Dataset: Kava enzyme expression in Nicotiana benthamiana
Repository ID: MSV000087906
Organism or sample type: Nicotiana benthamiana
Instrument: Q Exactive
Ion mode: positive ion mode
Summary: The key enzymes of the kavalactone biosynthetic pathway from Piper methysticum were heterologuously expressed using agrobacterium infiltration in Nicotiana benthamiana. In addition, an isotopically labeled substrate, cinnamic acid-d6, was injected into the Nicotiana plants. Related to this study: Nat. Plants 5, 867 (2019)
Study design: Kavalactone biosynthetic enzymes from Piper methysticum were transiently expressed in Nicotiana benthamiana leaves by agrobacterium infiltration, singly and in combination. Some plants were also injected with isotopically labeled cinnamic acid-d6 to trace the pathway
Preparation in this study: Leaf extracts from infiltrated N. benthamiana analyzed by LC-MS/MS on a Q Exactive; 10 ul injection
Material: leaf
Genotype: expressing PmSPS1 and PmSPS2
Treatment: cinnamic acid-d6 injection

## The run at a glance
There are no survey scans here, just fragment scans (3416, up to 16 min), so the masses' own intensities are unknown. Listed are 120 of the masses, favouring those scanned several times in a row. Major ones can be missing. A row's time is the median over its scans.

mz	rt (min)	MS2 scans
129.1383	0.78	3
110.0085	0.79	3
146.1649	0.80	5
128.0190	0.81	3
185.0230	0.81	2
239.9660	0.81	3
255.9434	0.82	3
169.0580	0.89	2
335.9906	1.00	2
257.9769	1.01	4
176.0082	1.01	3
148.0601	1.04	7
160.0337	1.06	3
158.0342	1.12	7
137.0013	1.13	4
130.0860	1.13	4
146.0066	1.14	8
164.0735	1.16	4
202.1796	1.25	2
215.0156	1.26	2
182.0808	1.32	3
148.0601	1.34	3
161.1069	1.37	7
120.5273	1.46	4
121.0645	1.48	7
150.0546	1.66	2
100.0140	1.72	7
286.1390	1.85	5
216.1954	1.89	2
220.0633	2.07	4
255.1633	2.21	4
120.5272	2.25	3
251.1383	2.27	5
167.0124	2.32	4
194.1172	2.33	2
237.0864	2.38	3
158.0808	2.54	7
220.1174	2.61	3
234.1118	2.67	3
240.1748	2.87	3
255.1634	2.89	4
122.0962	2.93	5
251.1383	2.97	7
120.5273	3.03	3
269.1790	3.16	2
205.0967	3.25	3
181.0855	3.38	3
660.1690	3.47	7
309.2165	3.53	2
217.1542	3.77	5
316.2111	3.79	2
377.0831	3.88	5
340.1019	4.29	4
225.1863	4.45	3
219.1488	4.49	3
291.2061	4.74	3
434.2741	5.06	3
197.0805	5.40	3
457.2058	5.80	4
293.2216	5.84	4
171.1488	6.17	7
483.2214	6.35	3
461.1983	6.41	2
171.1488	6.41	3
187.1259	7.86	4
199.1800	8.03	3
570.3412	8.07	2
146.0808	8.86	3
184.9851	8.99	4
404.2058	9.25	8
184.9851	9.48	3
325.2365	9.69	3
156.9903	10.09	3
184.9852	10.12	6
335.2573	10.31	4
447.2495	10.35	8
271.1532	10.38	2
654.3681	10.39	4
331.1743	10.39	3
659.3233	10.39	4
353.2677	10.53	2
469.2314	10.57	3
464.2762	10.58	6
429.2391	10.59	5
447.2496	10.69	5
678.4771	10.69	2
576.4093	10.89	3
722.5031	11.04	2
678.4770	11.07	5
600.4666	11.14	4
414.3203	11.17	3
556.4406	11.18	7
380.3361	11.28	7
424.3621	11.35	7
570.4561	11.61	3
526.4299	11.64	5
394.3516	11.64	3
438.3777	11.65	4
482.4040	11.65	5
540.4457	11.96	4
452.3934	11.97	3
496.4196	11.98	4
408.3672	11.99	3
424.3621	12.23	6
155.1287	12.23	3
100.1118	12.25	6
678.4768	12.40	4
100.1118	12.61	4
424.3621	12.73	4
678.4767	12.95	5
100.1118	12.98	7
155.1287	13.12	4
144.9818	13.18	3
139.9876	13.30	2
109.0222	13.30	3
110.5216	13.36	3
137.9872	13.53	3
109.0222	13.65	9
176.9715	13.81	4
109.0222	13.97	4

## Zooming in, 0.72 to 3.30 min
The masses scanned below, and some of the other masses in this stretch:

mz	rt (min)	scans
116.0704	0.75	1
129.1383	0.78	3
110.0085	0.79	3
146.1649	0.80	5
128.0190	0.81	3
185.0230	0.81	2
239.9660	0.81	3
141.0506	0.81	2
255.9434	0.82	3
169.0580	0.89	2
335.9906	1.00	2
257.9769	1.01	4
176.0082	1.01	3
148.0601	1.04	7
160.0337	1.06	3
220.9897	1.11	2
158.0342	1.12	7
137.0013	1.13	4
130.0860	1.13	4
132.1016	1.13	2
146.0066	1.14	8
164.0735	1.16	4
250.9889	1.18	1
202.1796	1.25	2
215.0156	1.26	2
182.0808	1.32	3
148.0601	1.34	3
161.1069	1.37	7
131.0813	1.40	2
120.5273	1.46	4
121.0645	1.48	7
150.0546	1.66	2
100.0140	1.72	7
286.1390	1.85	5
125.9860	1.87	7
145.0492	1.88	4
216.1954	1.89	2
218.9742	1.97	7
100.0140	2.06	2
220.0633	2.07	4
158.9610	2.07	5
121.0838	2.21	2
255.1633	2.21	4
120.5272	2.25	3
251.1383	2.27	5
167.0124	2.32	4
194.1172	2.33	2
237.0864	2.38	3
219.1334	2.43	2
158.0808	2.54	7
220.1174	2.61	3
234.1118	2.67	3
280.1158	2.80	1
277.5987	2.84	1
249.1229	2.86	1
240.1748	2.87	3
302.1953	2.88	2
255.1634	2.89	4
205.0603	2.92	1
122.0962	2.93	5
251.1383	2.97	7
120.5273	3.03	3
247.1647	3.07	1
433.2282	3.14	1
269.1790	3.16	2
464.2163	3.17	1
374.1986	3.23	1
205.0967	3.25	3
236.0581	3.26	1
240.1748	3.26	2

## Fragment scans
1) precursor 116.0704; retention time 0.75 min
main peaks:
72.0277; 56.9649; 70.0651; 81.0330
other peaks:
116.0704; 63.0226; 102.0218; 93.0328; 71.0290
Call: The ion is C5H10NO2+. Much of the strong signal is not assigned to this ion.

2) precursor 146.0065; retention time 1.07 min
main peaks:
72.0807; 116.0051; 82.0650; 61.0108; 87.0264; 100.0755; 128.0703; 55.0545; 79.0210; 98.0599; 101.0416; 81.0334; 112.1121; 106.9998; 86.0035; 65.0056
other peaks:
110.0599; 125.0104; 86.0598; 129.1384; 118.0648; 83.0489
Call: Formula: undetermined. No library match.

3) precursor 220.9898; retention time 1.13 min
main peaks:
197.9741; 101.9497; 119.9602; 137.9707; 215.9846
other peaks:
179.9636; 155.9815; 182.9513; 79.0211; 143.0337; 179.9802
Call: Reads as inorganic or metal-containing ion. (p = 0.80)

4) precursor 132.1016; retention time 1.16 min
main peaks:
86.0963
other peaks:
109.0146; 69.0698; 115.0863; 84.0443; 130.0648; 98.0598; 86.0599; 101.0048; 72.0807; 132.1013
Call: [M+H]+ of C6H13NO2; probably Leucine, CC(C)CC(N)C(=O)O or a near isomer. (p = 0.80). Class: Carboxylic acids and derivatives.
Peaks: m/z 132.1013 precursor | m/z 86.0963 C5H12N+ (CH2O2 lost) | m/z 69.0698 C5H9+ (CH5NO2 lost)

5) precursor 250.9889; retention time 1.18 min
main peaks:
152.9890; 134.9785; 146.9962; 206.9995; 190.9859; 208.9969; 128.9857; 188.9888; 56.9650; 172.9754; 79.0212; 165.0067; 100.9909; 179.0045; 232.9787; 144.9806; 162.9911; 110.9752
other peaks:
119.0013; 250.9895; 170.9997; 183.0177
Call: Likely calcium adduct ion: CaC6H11O6S+. (p = 0.73)

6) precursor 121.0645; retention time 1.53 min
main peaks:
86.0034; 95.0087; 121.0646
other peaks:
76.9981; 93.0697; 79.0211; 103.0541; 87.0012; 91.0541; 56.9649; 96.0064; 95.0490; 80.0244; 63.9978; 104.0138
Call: The ion is C8H9O+. This scan alone may not settle the call. Much of the strong signal is not assigned to this ion.

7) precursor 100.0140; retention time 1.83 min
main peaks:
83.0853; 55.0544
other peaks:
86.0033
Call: Formula: undetermined. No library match.

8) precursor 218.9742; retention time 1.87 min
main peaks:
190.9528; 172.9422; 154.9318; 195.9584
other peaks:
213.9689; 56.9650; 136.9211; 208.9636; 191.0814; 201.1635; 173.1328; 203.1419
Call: Reads as inorganic or metal-containing ion. (p = 0.80)

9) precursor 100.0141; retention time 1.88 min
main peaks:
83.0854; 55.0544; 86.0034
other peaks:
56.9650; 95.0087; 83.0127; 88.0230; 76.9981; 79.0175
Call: Formula: undetermined. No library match.

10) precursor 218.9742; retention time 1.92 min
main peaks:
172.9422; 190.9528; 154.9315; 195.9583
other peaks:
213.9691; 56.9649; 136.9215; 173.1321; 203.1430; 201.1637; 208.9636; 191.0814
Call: Reads as inorganic or metal-containing ion. (p = 0.80)

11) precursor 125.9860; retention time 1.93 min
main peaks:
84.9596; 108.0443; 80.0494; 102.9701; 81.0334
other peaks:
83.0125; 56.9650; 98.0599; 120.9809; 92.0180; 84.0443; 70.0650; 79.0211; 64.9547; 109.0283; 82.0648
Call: Formula: undetermined. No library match.

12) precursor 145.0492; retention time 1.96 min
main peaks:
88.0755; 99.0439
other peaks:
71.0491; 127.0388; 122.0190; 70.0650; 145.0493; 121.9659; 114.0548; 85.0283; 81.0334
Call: The ion is C6H9O4+. Much of the strong signal is not assigned to this ion.

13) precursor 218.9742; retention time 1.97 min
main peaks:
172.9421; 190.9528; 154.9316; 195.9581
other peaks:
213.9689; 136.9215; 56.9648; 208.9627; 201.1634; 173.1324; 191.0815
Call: Reads as inorganic or metal-containing ion. (p = 0.80)

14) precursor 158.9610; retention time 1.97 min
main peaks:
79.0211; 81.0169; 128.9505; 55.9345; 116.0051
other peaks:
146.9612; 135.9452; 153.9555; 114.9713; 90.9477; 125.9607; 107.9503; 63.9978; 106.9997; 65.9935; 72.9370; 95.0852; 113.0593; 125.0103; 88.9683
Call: Reads as inorganic or metal-containing ion. (p = 0.80)

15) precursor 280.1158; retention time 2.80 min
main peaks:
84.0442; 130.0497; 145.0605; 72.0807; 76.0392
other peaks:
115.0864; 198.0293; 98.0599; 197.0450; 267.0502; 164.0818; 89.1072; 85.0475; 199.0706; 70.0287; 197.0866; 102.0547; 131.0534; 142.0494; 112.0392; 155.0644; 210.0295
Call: Low-mass fragments fit 145.0605 C5H9N2O3+, 130.0497 C5H8NO3+, 115.0864 C5H11N2O+, 98.0599 C5H8NO+, 89.1072 C4H13N2+, 84.0442 C4H6NO+, 76.0392 C2H6NO2+, 72.0807 C4H10N+. Formula: undetermined. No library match.

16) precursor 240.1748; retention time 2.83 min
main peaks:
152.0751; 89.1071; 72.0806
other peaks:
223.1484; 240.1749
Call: Low-mass fragments fit 89.1071 C4H13N2+. Formula: undetermined. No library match.

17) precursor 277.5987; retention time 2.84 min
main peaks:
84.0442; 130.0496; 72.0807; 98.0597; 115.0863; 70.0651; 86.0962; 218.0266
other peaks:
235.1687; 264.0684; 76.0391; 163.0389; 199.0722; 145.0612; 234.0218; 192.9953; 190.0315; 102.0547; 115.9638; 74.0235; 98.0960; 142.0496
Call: Low-mass fragments fit 76.0391 C2H6NO2+, 72.0807 C4H10N+, 70.0651 C4H8N+. Formula: undetermined. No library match.

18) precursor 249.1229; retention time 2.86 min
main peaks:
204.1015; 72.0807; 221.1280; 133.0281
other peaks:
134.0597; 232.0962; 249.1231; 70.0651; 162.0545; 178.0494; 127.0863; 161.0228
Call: The ion is C13H17N2O3+. (p = 0.98).
Peaks: m/z 249.1231 precursor | m/z 232.0962 C13H14NO3+ (NH3 lost) | m/z 221.1280 C12H17N2O2+ (CO lost) | m/z 204.1015 C12H14NO2+ (CH3NO lost) | m/z 162.0545 C9H8NO2+ (C4H9NO lost) | m/z 134.0597 C8H8NO+ | m/z 133.0281 C8H5O2+ | m/z 72.0807 C4H10N+ | m/z 70.0651 C4H8N+
Structure candidates for C13H16N2O3 [M+H]+, most likely first: 0.17 NCCCCNC(=O)C=CC1=CC(=O)C(=O)C=C1 (in silico) | 0.83 none of these

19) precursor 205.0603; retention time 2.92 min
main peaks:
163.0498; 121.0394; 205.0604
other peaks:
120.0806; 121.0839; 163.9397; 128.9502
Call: C10H9N2O3+ fits the precursor's mass; [M+H]+ of C10H8N2O3. Structure not assigned.
Peaks: m/z 205.0604 precursor | m/z 163.0498 C8H7N2O2+ (C2H2O lost) | m/z 121.0394 C6H5N2O+ (C4H4O2 lost)

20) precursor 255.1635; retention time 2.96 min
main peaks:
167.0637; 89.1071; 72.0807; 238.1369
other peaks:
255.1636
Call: Best formula C12H22N4S as [M+H]+; not identified further.
Peaks: m/z 255.1636 precursor | m/z 238.1369 C12H20N3S+ (NH3 lost) | m/z 167.0637 C8H11N2S+ (C4H12N2 lost) | m/z 89.1071 C4H13N2+ | m/z 72.0807 C4H10N+

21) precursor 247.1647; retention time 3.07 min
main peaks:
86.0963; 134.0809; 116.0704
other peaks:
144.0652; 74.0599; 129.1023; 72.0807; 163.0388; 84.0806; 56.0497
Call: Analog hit: Leu-Glu | CC(C)CC(N)C(=O)NC(CCC(=O)O)C(=O)O | [M+H]+ | delta -13.9793 | +H2 -O. That gives C11H22N2O4 ([M+H]+). Reads as a carbonyl reduced to CH2. Treat the relationship as a lead only.
Peaks: m/z 134.0809 C5H12NO3+ | m/z 129.1023 C6H13N2O+ | m/z 116.0704 C5H10NO2+ | m/z 86.0963 C5H12N+ | m/z 84.0806 C5H10N+ | m/z 72.0807 C4H10N+

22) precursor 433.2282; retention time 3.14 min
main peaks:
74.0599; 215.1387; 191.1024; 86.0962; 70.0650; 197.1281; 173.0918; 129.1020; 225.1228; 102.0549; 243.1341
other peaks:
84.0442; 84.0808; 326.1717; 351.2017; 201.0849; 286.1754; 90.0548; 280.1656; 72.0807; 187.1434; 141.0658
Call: Ion C18H33N4O8+, likely [M+H]+ of C18H32N4O8; structure open. (p = 1.00).
Peaks: m/z 286.1754 C13H24N3O4+ | m/z 243.1341 C11H19N2O4+ | m/z 225.1228 C11H17N2O3+ | m/z 215.1387 C10H19N2O3+ | m/z 197.1281 C10H17N2O2+ | m/z 191.1024 C7H15N2O4+ | m/z 173.0918 C7H13N2O3+ | m/z 129.1020 C6H13N2O+ | m/z 102.0549 C4H8NO2+ | m/z 90.0548 C3H8NO2+ | m/z 86.0962 C5H12N+ | m/z 84.0808 C5H10N+ | m/z 84.0442 C4H6NO+ | m/z 74.0599 C3H8NO+ | m/z 70.0650 C4H8N+

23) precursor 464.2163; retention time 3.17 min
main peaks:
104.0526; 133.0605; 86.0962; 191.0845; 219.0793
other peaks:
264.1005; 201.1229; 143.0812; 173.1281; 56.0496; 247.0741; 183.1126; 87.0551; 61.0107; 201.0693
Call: Ion C18H34N5O7S+, likely [M+H]+ of C18H33N5O7S; structure open. (p = 1.00). Class: Polypeptides.
Peaks: m/z 264.1005 C9H18N3O4S+ | m/z 201.1229 C9H17N2O3+ | m/z 183.1126 C9H15N2O2+ | m/z 173.1281 C8H17N2O2+ | m/z 143.0812 C6H11N2O2+ | m/z 133.0605 C4H9N2O3+ | m/z 104.0526 C4H10NS+ | m/z 87.0551 C3H7N2O+ | m/z 86.0962 C5H12N+ | m/z 56.0496 C3H6N+
Structure candidates for C18H33N5O7S [M+H]+, most likely first: 0.13 CCC(C)C(N)C(=O)NC(CO)C(=O)NC(CCSC)C(=O)NC(CC(N)=O)C(=O)O (in silico) | 0.87 none of these

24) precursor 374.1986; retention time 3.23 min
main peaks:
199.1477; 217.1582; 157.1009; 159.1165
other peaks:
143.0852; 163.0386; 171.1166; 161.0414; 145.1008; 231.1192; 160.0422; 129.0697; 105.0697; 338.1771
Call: The ion is C18H32NO5S+. (p = 0.94). Class: Carboxylic acids and derivatives.
Peaks: m/z 231.1192 C15H19S+ | m/z 217.1582 C15H21O+ | m/z 199.1477 C15H19+ | m/z 171.1166 C13H15+ | m/z 163.0386 C9H7O3+ | m/z 161.0414 C10H9S+ | m/z 159.1165 C12H15+ | m/z 157.1009 C12H13+ | m/z 145.1008 C11H13+ | m/z 143.0852 C11H11+

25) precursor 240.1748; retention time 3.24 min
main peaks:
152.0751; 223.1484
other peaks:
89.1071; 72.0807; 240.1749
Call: Neutral losses: NH3 to 223.1484. Low-mass fragments fit 89.1071 C4H13N2+. Formula: undetermined. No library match.

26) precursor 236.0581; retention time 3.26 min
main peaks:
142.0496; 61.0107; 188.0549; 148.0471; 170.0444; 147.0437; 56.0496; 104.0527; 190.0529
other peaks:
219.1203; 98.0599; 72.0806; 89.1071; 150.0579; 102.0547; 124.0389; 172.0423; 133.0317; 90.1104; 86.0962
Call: Ion C8H14NO5S+, likely [M+H]+ of C8H13NO5S; structure open. (p = 1.00). Class: Carboxylic acids and derivatives.
Peaks: m/z 190.0529 C7H12NO3S+ (CH2O2 lost) | m/z 188.0549 C7H10NO5+ (CH4S lost) | m/z 170.0444 C7H8NO4+ | m/z 150.0579 C5H12NO2S+ (C3H2O3 lost) | m/z 142.0496 C6H8NO3+ (C2H6O2S lost) | m/z 124.0389 C6H6NO2+ | m/z 104.0527 C4H10NS+ | m/z 102.0547 C4H8NO2+ | m/z 98.0599 C5H8NO+ | m/z 72.0806 C4H10N+ | m/z 61.0107 C2H5S+ | m/z 56.0496 C3H6N+
Structure candidates for C8H13NO5S [M+H]+, most likely first: 0.15 2-[(2-carboxyacetyl)amino]-4-methylsulfanylbutanoic acid, CSCCC(NC(=O)CC(=O)O)C(=O)O (in silico) | 0.03 CSCCC(NC(=O)C(=O)CO)C(=O)O (in silico) | 0.82 none of these

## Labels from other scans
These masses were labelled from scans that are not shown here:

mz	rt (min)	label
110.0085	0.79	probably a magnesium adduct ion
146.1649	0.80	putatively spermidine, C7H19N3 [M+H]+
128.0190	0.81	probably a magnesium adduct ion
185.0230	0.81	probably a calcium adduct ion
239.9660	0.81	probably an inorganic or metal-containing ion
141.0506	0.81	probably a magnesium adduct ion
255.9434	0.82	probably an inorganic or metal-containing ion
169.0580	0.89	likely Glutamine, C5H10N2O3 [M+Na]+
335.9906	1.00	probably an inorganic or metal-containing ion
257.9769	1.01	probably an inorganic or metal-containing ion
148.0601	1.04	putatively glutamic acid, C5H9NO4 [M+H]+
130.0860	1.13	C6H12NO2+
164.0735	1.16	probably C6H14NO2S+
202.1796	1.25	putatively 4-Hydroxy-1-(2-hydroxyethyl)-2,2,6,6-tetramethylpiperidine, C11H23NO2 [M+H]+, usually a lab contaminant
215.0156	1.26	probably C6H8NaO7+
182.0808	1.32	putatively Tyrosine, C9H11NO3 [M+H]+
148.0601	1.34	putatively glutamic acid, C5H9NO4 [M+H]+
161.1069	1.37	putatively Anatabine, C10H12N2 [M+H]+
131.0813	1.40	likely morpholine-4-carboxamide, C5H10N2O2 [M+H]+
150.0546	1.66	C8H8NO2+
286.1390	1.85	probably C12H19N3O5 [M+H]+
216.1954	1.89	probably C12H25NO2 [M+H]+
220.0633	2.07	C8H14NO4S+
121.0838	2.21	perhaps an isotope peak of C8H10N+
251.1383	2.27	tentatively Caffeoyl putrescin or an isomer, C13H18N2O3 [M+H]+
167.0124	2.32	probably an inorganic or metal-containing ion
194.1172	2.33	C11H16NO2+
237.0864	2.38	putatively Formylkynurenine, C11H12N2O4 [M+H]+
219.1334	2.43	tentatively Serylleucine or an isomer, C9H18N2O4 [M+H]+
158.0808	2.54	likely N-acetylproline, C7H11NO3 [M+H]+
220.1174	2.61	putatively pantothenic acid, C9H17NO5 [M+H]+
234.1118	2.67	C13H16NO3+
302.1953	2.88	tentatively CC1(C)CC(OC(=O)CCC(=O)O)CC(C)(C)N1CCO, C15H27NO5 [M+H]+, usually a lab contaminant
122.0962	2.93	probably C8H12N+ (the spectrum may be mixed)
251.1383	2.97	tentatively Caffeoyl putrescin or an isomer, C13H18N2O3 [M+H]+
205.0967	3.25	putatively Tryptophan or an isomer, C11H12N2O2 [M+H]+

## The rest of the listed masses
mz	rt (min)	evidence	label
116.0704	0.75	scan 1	probably C5H10NO2+ (the spectrum may be mixed)
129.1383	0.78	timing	probably [M+H-NH3]+ of the molecule that gives 146.1649 (putatively spermidine)
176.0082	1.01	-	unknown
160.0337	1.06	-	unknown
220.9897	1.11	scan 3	probably an inorganic or metal-containing ion
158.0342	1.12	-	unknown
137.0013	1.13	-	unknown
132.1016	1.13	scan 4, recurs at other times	likely Leucine or an isomer, C6H13NO2 [M+H]+ (perhaps background, or a peak's tail)
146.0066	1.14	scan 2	unknown
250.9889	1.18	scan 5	probably a calcium adduct ion
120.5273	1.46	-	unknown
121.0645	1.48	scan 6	probably C8H9O+ (the spectrum may be mixed)
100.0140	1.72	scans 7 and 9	unknown
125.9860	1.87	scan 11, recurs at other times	unknown (perhaps background, or a peak's tail)
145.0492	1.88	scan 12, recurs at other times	probably C6H9O4+ (the spectrum may be mixed) (perhaps background, or a peak's tail)
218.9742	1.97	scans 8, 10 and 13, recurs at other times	probably an inorganic or metal-containing ion (perhaps background, or a peak's tail)
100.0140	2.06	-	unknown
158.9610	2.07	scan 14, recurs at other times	probably an inorganic or metal-containing ion (perhaps background, or a peak's tail)
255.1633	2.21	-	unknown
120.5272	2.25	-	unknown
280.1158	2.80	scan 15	unknown
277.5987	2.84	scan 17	unknown
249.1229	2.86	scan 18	C13H17N2O3+
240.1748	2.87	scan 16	unknown
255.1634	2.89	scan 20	probably C12H22N4S [M+H]+
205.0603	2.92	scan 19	probably C10H8N2O3 [M+H]+
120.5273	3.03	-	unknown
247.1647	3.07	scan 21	probably C11H22N2O4 [M+H]+
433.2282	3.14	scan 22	probably C18H32N4O8 [M+H]+
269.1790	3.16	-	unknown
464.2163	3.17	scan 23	probably C18H33N5O7S [M+H]+
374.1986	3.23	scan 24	C18H32NO5S+
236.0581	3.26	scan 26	probably C8H13NO5S [M+H]+
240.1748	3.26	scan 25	unknown

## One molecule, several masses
- At 0.80 min, 2 masses probably come from one molecule, putatively spermidine (C7H19N3): 146.1649 [M+H]+ and 129.1383 [M+H-NH3]+.